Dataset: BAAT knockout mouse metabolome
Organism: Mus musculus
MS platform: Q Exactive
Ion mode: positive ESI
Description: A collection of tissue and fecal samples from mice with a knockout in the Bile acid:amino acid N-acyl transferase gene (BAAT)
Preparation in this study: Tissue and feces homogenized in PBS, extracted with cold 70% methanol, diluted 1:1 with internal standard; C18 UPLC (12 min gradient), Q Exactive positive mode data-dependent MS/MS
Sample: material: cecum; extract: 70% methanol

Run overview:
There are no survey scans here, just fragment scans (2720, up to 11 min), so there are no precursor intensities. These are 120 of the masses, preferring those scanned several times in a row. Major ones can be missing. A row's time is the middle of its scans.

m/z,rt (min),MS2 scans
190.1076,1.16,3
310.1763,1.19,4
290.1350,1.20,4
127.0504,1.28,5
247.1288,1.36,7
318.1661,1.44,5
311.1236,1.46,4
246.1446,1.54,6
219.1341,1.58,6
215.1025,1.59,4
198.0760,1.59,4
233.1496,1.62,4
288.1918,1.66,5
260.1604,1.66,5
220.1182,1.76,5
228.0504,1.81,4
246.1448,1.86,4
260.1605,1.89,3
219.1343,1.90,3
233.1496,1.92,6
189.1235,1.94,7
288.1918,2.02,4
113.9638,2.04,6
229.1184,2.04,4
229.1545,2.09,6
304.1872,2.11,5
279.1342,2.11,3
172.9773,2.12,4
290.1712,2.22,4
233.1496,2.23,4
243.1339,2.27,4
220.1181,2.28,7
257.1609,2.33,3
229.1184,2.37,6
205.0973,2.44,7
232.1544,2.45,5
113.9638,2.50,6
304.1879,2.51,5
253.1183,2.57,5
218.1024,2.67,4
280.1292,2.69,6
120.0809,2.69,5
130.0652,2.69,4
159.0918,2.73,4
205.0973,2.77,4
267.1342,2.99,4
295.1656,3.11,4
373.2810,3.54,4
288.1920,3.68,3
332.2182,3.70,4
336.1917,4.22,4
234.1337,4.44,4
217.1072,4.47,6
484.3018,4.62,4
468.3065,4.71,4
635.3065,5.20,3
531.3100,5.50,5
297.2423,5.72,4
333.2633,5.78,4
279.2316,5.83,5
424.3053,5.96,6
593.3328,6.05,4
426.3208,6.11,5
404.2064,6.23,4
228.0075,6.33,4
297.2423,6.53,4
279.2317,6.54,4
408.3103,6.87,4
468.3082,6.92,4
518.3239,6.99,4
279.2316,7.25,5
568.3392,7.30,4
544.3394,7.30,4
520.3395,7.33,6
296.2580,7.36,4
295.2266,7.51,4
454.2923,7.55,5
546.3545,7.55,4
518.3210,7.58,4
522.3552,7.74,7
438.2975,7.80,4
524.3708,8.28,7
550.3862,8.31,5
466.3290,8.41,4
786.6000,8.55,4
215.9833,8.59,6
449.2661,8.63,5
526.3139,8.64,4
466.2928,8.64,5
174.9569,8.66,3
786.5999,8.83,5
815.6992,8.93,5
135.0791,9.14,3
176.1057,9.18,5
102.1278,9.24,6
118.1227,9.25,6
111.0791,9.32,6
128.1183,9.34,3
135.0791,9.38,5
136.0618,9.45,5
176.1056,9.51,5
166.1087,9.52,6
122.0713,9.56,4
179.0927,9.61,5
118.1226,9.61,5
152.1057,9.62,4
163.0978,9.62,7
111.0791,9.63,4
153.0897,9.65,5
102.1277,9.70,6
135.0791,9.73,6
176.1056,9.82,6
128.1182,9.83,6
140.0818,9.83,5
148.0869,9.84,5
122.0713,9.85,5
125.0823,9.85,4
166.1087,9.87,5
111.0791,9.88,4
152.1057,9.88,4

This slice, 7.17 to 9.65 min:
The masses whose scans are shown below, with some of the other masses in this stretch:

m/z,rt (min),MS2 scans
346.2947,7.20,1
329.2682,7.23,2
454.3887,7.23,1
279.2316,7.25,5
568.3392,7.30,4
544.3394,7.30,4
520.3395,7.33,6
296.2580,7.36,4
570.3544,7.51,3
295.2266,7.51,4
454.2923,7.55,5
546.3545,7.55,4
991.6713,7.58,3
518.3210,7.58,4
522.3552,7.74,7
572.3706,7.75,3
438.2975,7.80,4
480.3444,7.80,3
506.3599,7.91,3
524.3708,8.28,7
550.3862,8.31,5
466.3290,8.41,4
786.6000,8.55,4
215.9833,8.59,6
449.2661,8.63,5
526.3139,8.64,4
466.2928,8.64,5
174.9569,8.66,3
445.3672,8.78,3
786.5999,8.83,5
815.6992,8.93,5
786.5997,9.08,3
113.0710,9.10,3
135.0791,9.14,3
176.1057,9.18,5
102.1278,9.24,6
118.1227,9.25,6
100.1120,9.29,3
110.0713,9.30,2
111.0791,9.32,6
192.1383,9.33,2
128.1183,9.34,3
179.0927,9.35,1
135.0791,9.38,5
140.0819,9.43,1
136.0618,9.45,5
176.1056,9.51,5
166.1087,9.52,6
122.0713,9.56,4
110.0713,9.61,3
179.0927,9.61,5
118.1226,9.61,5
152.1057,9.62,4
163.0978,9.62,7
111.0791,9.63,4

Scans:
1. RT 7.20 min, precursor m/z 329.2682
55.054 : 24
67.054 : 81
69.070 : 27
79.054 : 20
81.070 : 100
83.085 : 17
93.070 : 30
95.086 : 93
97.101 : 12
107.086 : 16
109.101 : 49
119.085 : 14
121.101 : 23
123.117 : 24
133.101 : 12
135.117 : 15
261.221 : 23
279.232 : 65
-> Likely formula C19H36O4 ([M+H]+, ion C19H37O4+). (p = 0.87).
Assigned peaks: m/z 279.232 C18H31O2+ | m/z 261.221 C18H29O+ | m/z 135.117 C10H15+ | m/z 133.101 C10H13+ | m/z 123.117 C9H15+ | m/z 121.101 C9H13+ | m/z 119.085 C9H11+ | m/z 109.101 C8H13+ | m/z 107.086 C8H11+ | m/z 97.101 C7H13+ | m/z 95.086 C7H11+ | m/z 93.070 C7H9+ | m/z 83.085 C6H11+ | m/z 81.070 C6H9+ | m/z 79.054 C6H7+ | m/z 69.070 C5H9+ | m/z 67.054 C5H7+ | m/z 55.054 C4H7+

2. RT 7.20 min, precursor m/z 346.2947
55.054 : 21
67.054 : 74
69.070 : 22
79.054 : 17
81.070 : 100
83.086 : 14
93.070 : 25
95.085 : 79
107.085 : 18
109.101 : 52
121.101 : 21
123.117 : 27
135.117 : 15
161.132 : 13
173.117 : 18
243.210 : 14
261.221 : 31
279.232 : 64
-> Comes out with scan 1, and together they fit one molecule, C19H36O4, as [M+H]+ there and [M+NH4]+ here. So this ion is probably C19H40NO4+.
Assigned peaks: m/z 279.232 C18H31O2+ | m/z 261.221 C18H29O+ | m/z 243.210 C18H27+ | m/z 173.117 C9H17O3+ (C10H23NO lost) | m/z 161.132 C12H17+ | m/z 135.117 C10H15+ | m/z 123.117 C9H15+ | m/z 121.101 C9H13+ | m/z 109.101 C8H13+ | m/z 107.085 C8H11+ | m/z 95.085 C7H11+ | m/z 93.070 C7H9+ | m/z 83.086 C6H11+ | m/z 81.070 C6H9+ | m/z 79.054 C6H7+ | m/z 69.070 C5H9+ | m/z 67.054 C5H7+ | m/z 55.054 C4H7+

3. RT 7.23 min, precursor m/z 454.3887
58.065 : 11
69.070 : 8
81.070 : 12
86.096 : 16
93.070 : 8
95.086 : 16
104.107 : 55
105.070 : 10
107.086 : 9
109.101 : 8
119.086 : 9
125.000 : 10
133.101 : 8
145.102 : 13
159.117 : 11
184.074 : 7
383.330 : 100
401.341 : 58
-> The ion is C27H52NO4+. (p = 1.00). Class: Steroids and steroid derivatives.
Assigned peaks: m/z 401.341 C27H45O2+ (2 H2O + NH3 lost) | m/z 383.330 C27H43O+ | m/z 159.117 C12H15+ | m/z 145.102 C11H13+ | m/z 133.101 C10H13+ | m/z 119.086 C9H11+ | m/z 109.101 C8H13+ | m/z 107.086 C8H11+ | m/z 105.070 C8H9+ | m/z 95.086 C7H11+ | m/z 93.070 C7H9+ | m/z 81.070 C6H9+ | m/z 69.070 C5H9+

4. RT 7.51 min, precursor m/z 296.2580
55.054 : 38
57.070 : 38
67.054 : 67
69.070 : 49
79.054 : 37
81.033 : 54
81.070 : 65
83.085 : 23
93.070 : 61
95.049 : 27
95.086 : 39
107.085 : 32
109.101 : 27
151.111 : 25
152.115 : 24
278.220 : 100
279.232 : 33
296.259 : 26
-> Tentative composition C18H34NO2+. (p = 0.71).
Assigned peaks: m/z 296.259 C18H34NO2+ precursor | m/z 279.232 C18H31O2+ (NH3 lost) | m/z 151.111 C10H15O+ (C8H19NO lost) | m/z 109.101 C8H13+ (C10H21NO2 lost) | m/z 107.085 C8H11+ (C10H23NO2 lost) | m/z 95.086 C7H11+ | m/z 95.049 C6H7O+ | m/z 93.070 C7H9+ | m/z 83.085 C6H11+ | m/z 81.070 C6H9+ | m/z 81.033 C5H5O+ | m/z 79.054 C6H7+ | m/z 69.070 C5H9+ | m/z 67.054 C5H7+ | m/z 57.070 C4H9+ | m/z 55.054 C4H7+

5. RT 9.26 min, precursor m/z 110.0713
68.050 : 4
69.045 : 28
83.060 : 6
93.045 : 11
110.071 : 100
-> The ion is C5H8N3+. (p = 1.00).
Assigned peaks: m/z 110.071 C5H8N3+ precursor | m/z 93.045 C5H5N2+ (NH3 lost) | m/z 83.060 C4H7N2+ (HCN lost) | m/z 69.045 C3H5N2+ (C2H3N lost) | m/z 68.050 C4H6N+ (CH2N2 lost)

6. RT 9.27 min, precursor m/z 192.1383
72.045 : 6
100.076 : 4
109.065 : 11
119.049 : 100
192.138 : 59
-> The ion is C12H18NO+. (p = 1.00). Class: Benzene and substituted derivatives.
Assigned peaks: m/z 192.138 C12H18NO+ precursor | m/z 119.049 C8H7O+ (C4H11N lost) | m/z 109.065 C7H9O+ (C5H9N lost) | m/z 72.045 C3H6NO+ (C9H12 lost)

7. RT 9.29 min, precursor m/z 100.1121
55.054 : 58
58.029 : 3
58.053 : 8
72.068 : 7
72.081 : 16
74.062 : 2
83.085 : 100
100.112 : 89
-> The ion is C6H14N+. (p = 1.00). Class: Organonitrogen compounds.
Assigned peaks: m/z 100.112 C6H14N+ precursor | m/z 83.085 C6H11+ (NH3 lost) | m/z 72.081 C4H10N+ (C2H4 lost) | m/z 55.054 C4H7+ (C2H7N lost)

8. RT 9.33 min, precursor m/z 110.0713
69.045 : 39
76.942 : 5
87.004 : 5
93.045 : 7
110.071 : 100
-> The ion is C5H8N3+. (p = 1.00).
Assigned peaks: m/z 110.071 C5H8N3+ precursor | m/z 93.045 C5H5N2+ (NH3 lost) | m/z 69.045 C3H5N2+ (C2H3N lost)

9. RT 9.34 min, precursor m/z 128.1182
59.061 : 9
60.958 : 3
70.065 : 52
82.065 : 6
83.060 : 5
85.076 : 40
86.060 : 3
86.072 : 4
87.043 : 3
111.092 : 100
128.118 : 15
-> Likely formula C6H13N3 ([M+H]+, ion C6H14N3+). (p = 0.91).
Possible structures for C6H13N3 [M+H]+ (probability): 2-(2-methyl-4,5-dihydroimidazol-1-yl)ethanamine, CC1=NCCN1CCN: 23% | (2-methyl-1,4,5,6-tetrahydropyrimidin-6-yl)methanamine, CC1=NCCC(CN)N1: 6% | 2,6-dimethyl-1,4,5,6-tetrahydropyrimidin-4-amine, CC1=NC(N)CC(C)N1: 4% | not listed: 67%
Assigned peaks: m/z 128.118 C6H14N3+ precursor | m/z 111.092 C6H11N2+ (NH3 lost) | m/z 86.072 C3H8N3+ (C3H6 lost) | m/z 85.076 C4H9N2+ (C2H5N lost) | m/z 83.060 C4H7N2+ (C2H7N lost) | m/z 82.065 C5H8N+ (CH6N2 lost) | m/z 70.065 C4H8N+ (C2H6N2 lost) | m/z 59.061 C2H7N2+ (C4H7N lost)

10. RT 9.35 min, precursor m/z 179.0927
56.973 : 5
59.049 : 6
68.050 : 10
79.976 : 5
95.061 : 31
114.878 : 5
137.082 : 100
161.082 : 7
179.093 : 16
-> The ion is C8H11N4O+. (p = 1.00).
Assigned peaks: m/z 179.093 C8H11N4O+ precursor | m/z 161.082 C8H9N4+ (H2O lost) | m/z 137.082 C6H9N4+ (C2H2O lost) | m/z 95.061 C5H7N2+ (C3H4N2O lost) | m/z 68.050 C4H6N+ (C4H5N3O lost) | m/z 59.049 C3H7O+ (C5H4N4 lost)

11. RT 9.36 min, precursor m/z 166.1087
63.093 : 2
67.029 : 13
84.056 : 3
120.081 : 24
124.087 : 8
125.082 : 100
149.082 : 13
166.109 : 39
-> The ion is C7H12N5+. (p = 1.00).
Assigned peaks: m/z 166.109 C7H12N5+ precursor | m/z 149.082 C7H9N4+ (NH3 lost) | m/z 125.082 C5H9N4+ (C2H3N lost) | m/z 124.087 C6H10N3+ (CH2N2 lost) | m/z 67.029 C3H3N2+ (C4H9N3 lost)

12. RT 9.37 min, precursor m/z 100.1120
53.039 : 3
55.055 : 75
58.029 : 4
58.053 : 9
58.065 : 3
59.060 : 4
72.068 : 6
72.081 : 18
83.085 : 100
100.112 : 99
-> The ion is C6H14N+. (p = 1.00). Class: Organonitrogen compounds.
Assigned peaks: m/z 100.112 C6H14N+ precursor | m/z 83.085 C6H11+ (NH3 lost) | m/z 72.081 C4H10N+ (C2H4 lost) | m/z 55.055 C4H7+ (C2H7N lost)

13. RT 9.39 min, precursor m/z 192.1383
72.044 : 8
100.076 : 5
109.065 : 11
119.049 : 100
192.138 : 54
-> The ion is C12H18NO+. (p = 1.00). Class: Benzene and substituted derivatives.
Assigned peaks: m/z 192.138 C12H18NO+ precursor | m/z 119.049 C8H7O+ (C4H11N lost) | m/z 109.065 C7H9O+ (C5H9N lost) | m/z 100.076 C5H10NO+ (C7H8 lost) | m/z 72.044 C3H6NO+ (C9H12 lost)

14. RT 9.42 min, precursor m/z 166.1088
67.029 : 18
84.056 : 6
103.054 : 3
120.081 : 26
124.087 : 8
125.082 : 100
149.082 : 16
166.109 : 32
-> The ion is C7H12N5+. (p = 1.00).
Assigned peaks: m/z 166.109 C7H12N5+ precursor | m/z 149.082 C7H9N4+ (NH3 lost) | m/z 125.082 C5H9N4+ (C2H3N lost) | m/z 124.087 C6H10N3+ (CH2N2 lost) | m/z 84.056 C3H6N3+ (C4H6N2 lost) | m/z 67.029 C3H3N2+ (C4H9N3 lost)

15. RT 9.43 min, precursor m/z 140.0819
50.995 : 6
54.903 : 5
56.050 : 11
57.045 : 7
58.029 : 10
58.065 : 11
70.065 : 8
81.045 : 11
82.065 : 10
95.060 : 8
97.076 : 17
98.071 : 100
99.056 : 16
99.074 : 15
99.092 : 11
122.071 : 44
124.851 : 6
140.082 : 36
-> The ion is C6H10N3O+. (p = 0.99).
Assigned peaks: m/z 140.082 C6H10N3O+ precursor | m/z 122.071 C6H8N3+ (H2O lost) | m/z 99.056 C4H7N2O+ (C2H3N lost) | m/z 98.071 C4H8N3+ (C2H2O lost) | m/z 97.076 C5H9N2+ (HNCO lost) | m/z 95.060 C5H7N2+ (CH3NO lost) | m/z 82.065 C5H8N+ (CH2N2O lost) | m/z 81.045 C4H5N2+ (C2H5NO lost) | m/z 70.065 C4H8N+ (C2H2N2O lost) | m/z 58.065 C3H8N+ (C3H2N2O lost) | m/z 58.029 C2H4NO+ (C4H6N2 lost) | m/z 57.045 C2H5N2+ (C4H5NO lost) | m/z 56.050 C3H6N+ (C3H4N2O lost)

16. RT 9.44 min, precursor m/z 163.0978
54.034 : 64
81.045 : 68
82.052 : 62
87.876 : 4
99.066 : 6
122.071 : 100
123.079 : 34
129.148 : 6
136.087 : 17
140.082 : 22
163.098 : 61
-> The ion is C8H11N4+. (p = 1.00).
Assigned peaks: m/z 163.098 C8H11N4+ precursor | m/z 136.087 C7H10N3+ (HCN lost) | m/z 123.079 C6H9N3+• | m/z 122.071 C6H8N3+ (C2H3N lost) | m/z 81.045 C4H5N2+ (C4H6N2 lost) | m/z 54.034 C3H4N+ (C5H7N3 lost)

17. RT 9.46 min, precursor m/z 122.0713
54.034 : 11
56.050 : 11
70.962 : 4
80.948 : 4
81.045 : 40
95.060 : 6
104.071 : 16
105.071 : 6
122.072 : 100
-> The ion is C6H8N3+. (p = 1.00).
Assigned peaks: m/z 122.072 C6H8N3+ precursor | m/z 95.060 C5H7N2+ (HCN lost) | m/z 81.045 C4H5N2+ (C2H3N lost) | m/z 56.050 C3H6N+ (C3H2N2 lost) | m/z 54.034 C3H4N+ (C3H4N2 lost)

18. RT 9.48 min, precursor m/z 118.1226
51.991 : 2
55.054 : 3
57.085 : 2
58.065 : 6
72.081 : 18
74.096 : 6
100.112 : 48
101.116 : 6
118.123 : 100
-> Likely formula C6H15NO ([M+H]+, ion C6H16NO+). (p = 0.98).
Possible structures for C6H15NO [M+H]+ (probability): N,N-Diethylethanolamine, CCN(CC)CCO: 37% | 3-(ethylamino)butan-2-ol, CCNC(C)C(C)O: 7% | not listed: 56%
Assigned peaks: m/z 118.123 C6H16NO+ precursor | m/z 100.112 C6H14N+ (H2O lost) | m/z 74.096 C4H12N+ (C2H4O lost) | m/z 72.081 C4H10N+ (C2H6O lost) | m/z 58.065 C3H8N+ (C3H8O lost) | m/z 55.054 C4H7+

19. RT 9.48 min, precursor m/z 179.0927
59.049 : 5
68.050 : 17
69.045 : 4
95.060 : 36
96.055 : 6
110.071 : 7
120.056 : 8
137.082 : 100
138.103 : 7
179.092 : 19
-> Likely formula C8H10N4O ([M+H]+, ion C8H11N4O+). (p = 0.91).
Assigned peaks: m/z 179.092 C8H11N4O+ precursor | m/z 137.082 C6H9N4+ (C2H2O lost) | m/z 120.056 C6H6N3+ (C2H5NO lost) | m/z 110.071 C5H8N3+ (C3H3NO lost) | m/z 96.055 C4H6N3+ (C4H5NO lost) | m/z 95.060 C5H7N2+ (C3H4N2O lost) | m/z 69.045 C3H5N2+ (C5H6N2O lost) | m/z 68.050 C4H6N+ (C4H5N3O lost) | m/z 59.049 C3H7O+ (C5H4N4 lost)

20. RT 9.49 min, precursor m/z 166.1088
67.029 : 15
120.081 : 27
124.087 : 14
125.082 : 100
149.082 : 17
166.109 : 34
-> The ion is C7H12N5+. (p = 1.00).
Assigned peaks: m/z 166.109 C7H12N5+ precursor | m/z 149.082 C7H9N4+ (NH3 lost) | m/z 125.082 C5H9N4+ (C2H3N lost) | m/z 124.087 C6H10N3+ (CH2N2 lost) | m/z 67.029 C3H3N2+ (C4H9N3 lost)

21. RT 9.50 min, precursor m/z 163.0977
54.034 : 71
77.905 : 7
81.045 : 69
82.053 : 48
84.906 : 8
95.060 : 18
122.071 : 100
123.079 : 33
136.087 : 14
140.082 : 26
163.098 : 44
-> The ion is C8H11N4+. (p = 1.00).
Assigned peaks: m/z 163.098 C8H11N4+ precursor | m/z 136.087 C7H10N3+ (HCN lost) | m/z 123.079 C6H9N3+• | m/z 122.071 C6H8N3+ (C2H3N lost) | m/z 95.060 C5H7N2+ (C3H4N2 lost) | m/z 81.045 C4H5N2+ (C4H6N2 lost) | m/z 54.034 C3H4N+ (C5H7N3 lost)

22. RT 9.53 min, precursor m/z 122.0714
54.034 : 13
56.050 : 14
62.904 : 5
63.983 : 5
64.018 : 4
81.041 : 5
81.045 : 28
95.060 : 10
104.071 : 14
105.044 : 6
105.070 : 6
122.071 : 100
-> The ion is C6H8N3+. (p = 0.98).
Assigned peaks: m/z 122.071 C6H8N3+ precursor | m/z 105.044 C6H5N2+ (NH3 lost) | m/z 95.060 C5H7N2+ (HCN lost) | m/z 81.045 C4H5N2+ (C2H3N lost) | m/z 64.018 C4H2N+ (C2H6N2 lost) | m/z 56.050 C3H6N+ (C3H2N2 lost) | m/z 54.034 C3H4N+ (C3H4N2 lost)

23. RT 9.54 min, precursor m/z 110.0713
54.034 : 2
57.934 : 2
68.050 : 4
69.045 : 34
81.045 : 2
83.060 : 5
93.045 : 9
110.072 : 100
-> The ion is C5H8N3+. (p = 1.00).
Assigned peaks: m/z 110.072 C5H8N3+ precursor | m/z 93.045 C5H5N2+ (NH3 lost) | m/z 83.060 C4H7N2+ (HCN lost) | m/z 81.045 C4H5N2+ (CH3N lost) | m/z 69.045 C3H5N2+ (C2H3N lost) | m/z 68.050 C4H6N+ (CH2N2 lost) | m/z 54.034 C3H4N+ (C2H4N2 lost)

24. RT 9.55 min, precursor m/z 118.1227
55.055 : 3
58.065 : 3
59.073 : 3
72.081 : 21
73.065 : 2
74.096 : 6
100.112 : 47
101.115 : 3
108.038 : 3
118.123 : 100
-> Likely formula C6H15NO ([M+H]+, ion C6H16NO+). (p = 0.99).
Possible structures for C6H15NO [M+H]+ (probability): N,N-Diethylethanolamine, CCN(CC)CCO: 38% | 3-(ethylamino)butan-2-ol, CCNC(C)C(C)O: 7% | not listed: 55%
Assigned peaks: m/z 118.123 C6H16NO+ precursor | m/z 100.112 C6H14N+ (H2O lost) | m/z 74.096 C4H12N+ (C2H4O lost) | m/z 73.065 C4H9O+ (C2H7N lost) | m/z 72.081 C4H10N+ (C2H6O lost) | m/z 58.065 C3H8N+ (C3H8O lost) | m/z 55.055 C4H7+

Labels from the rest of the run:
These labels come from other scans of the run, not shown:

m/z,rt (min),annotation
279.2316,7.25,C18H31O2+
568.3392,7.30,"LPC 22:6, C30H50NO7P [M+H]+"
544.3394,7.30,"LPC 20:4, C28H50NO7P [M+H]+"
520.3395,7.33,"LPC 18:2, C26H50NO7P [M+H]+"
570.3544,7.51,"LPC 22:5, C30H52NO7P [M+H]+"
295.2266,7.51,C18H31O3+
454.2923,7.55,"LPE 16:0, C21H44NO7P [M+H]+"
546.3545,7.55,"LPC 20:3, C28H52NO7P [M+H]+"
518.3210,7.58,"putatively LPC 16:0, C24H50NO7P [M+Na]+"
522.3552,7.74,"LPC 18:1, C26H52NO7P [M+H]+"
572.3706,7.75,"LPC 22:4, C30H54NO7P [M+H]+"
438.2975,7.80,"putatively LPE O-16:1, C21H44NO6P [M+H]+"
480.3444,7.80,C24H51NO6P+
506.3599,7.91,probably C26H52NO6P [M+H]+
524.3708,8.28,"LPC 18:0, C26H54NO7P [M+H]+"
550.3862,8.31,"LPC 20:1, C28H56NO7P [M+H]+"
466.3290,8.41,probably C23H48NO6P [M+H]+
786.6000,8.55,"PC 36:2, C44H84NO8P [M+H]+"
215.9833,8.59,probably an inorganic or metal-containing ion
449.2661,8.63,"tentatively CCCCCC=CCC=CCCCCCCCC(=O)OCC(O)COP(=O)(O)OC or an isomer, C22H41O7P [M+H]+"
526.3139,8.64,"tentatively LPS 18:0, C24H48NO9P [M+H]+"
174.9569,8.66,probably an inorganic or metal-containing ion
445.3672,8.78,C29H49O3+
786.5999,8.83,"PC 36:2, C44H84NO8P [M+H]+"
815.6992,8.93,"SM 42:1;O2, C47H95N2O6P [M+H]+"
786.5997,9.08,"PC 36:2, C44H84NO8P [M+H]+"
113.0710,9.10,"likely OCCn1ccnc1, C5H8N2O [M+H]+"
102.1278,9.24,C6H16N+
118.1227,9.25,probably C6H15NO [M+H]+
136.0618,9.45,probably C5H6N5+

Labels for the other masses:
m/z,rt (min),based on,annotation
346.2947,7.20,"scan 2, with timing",probably [M+NH4]+ of the molecule that gives 329.2682 (C19H36O4)
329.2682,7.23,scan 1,probably C19H36O4 [M+H]+
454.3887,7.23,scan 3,C27H52NO4+
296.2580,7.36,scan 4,tentatively C18H34NO2+
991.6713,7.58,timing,probably [2M+H]+ of the molecule that gives 518.3210 (putatively LPC 16:0)
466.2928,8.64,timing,probably [M+NH4]+ of the molecule that gives 449.2661 (tentatively CCCCCC=CCC=CCCCCCCCC(=O)OCC(O)COP(=O)(O)OC or an isomer)
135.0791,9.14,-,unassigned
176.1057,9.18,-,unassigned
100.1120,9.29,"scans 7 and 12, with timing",probably [M+H-H2O]+ of the molecule that gives 118.1227 (C6H15NO)
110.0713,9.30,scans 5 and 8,C5H8N3+
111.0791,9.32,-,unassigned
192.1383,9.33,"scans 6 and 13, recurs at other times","C12H18NO+ (perhaps background, or a peak's tail)"
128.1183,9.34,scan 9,probably C6H13N3 [M+H]+
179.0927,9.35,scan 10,C8H11N4O+
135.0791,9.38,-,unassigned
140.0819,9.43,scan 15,C6H10N3O+
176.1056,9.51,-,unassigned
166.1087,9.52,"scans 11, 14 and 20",C7H12N5+
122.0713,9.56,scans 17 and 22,C6H8N3+
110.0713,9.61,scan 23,C5H8N3+
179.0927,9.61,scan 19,probably C8H10N4O [M+H]+
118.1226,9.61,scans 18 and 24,probably C6H15NO [M+H]+
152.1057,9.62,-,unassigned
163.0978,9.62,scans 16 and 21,C8H11N4+
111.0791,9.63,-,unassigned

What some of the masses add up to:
- At 7.23 min, 2 masses probably come from one molecule, C19H36O4: 329.2682 [M+H]+ and 346.2947 [M+NH4]+.
- At 7.58 min, 2 masses probably come from one molecule, putatively LPC 16:0 (C24H50NO7P): 518.3210 [M+Na]+ and 991.6713 [2M+H]+.
- At 8.63 min, 2 masses probably come from one molecule, tentatively CCCCCC=CCC=CCCCCCCCC(=O)OCC(O)COP(=O)(O)OC or an isomer (C22H41O7P): 449.2661 [M+H]+ and 466.2928 [M+NH4]+.
- At 9.25 min, 2 masses probably come from one molecule, C6H15NO: 118.1227 [M+H]+ and 100.1120 [M+H-H2O]+.